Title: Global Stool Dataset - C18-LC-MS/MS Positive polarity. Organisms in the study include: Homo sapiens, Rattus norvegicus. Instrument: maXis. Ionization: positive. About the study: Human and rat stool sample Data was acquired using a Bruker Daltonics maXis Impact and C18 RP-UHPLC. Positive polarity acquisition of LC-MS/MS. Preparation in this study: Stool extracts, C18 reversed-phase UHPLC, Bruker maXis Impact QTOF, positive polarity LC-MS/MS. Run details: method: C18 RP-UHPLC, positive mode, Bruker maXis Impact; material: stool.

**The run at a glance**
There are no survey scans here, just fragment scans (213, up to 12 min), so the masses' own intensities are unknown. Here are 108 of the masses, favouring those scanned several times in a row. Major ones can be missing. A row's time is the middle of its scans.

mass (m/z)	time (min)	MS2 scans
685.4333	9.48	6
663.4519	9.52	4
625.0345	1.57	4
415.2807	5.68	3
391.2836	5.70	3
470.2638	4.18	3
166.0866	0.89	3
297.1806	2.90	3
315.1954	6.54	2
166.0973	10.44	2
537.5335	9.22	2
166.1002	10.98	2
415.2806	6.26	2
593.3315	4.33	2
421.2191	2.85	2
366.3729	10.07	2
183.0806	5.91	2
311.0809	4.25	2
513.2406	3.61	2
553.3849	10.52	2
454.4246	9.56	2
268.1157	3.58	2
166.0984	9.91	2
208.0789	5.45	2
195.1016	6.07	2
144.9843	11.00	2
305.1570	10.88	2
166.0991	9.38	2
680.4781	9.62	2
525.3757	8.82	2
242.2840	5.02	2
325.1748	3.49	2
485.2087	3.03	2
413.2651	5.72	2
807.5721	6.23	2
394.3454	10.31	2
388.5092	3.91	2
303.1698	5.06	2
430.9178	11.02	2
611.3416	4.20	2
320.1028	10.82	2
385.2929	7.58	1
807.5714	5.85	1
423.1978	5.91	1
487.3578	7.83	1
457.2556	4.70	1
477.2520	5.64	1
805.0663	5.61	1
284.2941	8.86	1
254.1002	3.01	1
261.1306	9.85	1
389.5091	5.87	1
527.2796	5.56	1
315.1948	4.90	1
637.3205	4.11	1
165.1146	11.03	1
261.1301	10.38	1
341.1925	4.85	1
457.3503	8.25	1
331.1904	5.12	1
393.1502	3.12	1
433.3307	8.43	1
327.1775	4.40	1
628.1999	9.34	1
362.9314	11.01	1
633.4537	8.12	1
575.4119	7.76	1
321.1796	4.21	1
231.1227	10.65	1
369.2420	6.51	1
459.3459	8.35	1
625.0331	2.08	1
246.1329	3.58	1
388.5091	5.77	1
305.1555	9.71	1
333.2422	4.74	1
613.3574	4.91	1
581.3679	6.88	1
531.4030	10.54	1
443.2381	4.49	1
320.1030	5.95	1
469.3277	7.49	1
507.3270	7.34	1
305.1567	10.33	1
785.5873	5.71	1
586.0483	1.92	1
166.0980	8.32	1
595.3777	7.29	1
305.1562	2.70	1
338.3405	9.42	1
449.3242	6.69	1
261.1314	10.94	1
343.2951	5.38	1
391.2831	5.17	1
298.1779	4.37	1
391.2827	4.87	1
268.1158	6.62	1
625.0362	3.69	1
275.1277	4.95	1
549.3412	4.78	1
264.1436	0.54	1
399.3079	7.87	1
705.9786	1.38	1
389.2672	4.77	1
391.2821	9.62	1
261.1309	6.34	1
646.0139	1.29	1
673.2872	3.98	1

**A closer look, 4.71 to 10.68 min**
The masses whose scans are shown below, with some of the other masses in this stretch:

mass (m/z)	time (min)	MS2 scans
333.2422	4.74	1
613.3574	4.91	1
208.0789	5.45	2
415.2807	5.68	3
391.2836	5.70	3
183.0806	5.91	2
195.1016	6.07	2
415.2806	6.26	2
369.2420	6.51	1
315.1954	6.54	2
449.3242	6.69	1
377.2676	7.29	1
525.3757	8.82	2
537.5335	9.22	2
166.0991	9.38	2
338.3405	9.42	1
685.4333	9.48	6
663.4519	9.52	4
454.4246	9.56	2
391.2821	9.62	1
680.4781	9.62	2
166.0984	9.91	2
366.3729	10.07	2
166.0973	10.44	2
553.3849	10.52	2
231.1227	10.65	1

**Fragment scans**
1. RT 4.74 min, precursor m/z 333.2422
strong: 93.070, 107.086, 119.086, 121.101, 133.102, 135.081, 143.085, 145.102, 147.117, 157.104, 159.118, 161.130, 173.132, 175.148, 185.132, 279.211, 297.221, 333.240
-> Neutral losses: 2 H2O to 297.221, 3 H2O to 279.211. Peaks explained: 185.132 C14H17+, 147.117 C11H15+, 107.086 C8H11+. Likely Alfaxalone, CC(=O)C1CCC2C3CCC4CC(O)CCC4(C)C3C(=O)CC12C or a close isomer (C21H32O3, [M+H]+). Confidence 0.80.
Possible structures (probability):
Alfaxalone, CC(=O)C1CCC2C3CCC4CC(O)CCC4(C)C3C(=O)CC12C as [M+H]+: 0.48
Tetrahydrocorticosterone, CC12CC(O)C3C(CCC4CC(O)CCC43C)C1CCC2C(=O)CO as [M+H-H2O]+: 0.18
5beta-dihydrodeoxycorticosterone, CC12CCC(=O)CC1CCC1C2CCC2(C)C(C(=O)CO)CCC12 as [M+H]+: 0.13
Tetrahydrodeoxycortisol, CC12CCC(O)CC1CCC1C2CCC2(C)C1CCC2(O)C(=O)CO as [M+H-H2O]+: 0.05
not listed: 0.16

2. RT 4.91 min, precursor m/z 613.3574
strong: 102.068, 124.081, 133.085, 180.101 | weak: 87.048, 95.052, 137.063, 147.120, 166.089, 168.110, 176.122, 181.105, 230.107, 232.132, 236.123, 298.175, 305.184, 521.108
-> Fragments: 298.175 C14H24N3O4+, 180.101 C10H14NO2+. Best ion formula, uncertain: C33H49N4O7+. Confidence 0.52.

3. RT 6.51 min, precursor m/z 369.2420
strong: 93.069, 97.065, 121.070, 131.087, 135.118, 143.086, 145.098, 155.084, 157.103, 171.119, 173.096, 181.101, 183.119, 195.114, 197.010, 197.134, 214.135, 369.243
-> Fragments: 181.101 C14H13+, 173.096 C12H13O+, 135.118 C10H15+, 97.065 C6H9O+. Best ion formula, uncertain: C24H33O3+.

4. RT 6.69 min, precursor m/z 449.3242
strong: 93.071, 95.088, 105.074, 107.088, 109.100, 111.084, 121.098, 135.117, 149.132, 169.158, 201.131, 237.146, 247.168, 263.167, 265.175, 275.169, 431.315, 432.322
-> Neutral losses: H2O to 431.315. Fragments: 431.315 C27H43O4+, 149.132 C11H17+. Best ion formula, uncertain: C27H45O5+. Some main peaks are unassigned, so the spectrum may be mixed.

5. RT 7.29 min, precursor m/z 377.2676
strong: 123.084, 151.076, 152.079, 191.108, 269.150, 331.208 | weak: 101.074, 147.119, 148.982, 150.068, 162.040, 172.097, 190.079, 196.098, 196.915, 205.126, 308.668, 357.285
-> Best ion formula, uncertain: C23H37O4+. Confidence 0.80.
Possible structures for C23H36O4 [M+H]+ (probability):
3-decyl-4-[2-(3,4-dimethoxyphenyl)ethyl]oxetan-2-one, CCCCCCCCCCC1C(=O)OC1CCc1ccc(OC)c(OC)c1: 0.08
9'-Carboxy-gamma-chromanol, Cc1c(O)cc2c(c1C)OC(C)(CCCC(C)CCCC(C)C(=O)O)CC2: 0.05
not listed: 0.87

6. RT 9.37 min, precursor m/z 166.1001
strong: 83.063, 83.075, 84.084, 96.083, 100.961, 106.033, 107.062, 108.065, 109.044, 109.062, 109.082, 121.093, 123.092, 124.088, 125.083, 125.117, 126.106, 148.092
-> Neutral losses: C2H2O to 124.088.

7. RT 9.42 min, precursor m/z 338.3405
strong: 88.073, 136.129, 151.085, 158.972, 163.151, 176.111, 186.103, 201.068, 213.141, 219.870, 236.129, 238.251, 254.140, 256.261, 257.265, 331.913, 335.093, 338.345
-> Ion formula C22H44NO+; adduct and structure open. A better scan would help confirm this. Some main peaks are unassigned, so the spectrum may be mixed.

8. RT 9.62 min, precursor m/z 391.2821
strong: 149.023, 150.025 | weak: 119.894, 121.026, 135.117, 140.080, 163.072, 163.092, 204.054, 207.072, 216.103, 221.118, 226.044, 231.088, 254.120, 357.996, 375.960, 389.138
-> Peaks explained: 221.118 C13H17O3+, 149.023 C8H5O3+, 135.117 C10H15+. Tentatively Dioctyl Phthalate, CCCCCCCCOC(=O)c1ccccc1C(=O)OCCCCCCCC or a related isomer (C24H38O4, [M+H]+). Confidence 0.58. Likely class: Benzene and substituted derivatives.

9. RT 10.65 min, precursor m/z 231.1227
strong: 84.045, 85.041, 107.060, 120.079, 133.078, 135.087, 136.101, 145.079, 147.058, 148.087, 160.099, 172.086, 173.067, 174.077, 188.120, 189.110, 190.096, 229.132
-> By mass alone: 84.045 C4H6NO+. Ranked ion formulas (unconfirmed): C12H15N4O+ 0.09.

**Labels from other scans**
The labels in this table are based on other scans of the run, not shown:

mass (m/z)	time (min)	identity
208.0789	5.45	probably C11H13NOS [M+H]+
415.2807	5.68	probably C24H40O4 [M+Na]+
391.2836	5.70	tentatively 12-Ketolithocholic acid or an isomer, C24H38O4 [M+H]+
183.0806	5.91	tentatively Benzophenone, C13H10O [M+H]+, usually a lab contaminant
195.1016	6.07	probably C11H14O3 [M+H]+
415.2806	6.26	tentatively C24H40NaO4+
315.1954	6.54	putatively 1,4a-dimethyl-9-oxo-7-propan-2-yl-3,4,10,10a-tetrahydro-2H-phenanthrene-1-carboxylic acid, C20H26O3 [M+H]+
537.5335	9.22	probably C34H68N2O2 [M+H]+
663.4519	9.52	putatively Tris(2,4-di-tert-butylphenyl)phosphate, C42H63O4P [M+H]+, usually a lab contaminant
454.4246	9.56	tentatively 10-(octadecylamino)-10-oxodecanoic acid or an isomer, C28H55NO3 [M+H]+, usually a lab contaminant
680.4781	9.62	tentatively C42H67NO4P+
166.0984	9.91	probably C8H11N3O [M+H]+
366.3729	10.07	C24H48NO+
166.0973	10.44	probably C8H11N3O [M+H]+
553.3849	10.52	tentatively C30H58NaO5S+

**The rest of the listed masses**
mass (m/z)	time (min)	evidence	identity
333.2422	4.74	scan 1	likely Alfaxalone or an isomer, C21H32O3 [M+H]+
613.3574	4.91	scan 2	tentatively C33H49N4O7+
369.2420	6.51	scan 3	tentatively C24H33O3+
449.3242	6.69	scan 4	tentatively C27H45O5+ (the spectrum may be mixed)
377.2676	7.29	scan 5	tentatively C23H37O4+
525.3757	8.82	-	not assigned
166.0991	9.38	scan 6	not assigned
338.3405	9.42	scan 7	probably C22H44NO+ (the spectrum may be mixed)
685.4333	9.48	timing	probably [M+Na]+ of the molecule that gives 663.4519 (putatively Tris(2,4-di-tert-butylphenyl)phosphate), usually a lab contaminant
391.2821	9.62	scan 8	tentatively Dioctyl Phthalate or an isomer, C24H38O4 [M+H]+, usually a lab contaminant
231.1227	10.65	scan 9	not assigned

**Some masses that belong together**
- At 9.52 min, 2 masses probably come from one molecule, putatively Tris(2,4-di-tert-butylphenyl)phosphate (C42H63O4P), usually a lab contaminant: 663.4519 [M+H]+ and 685.4333 [M+Na]+.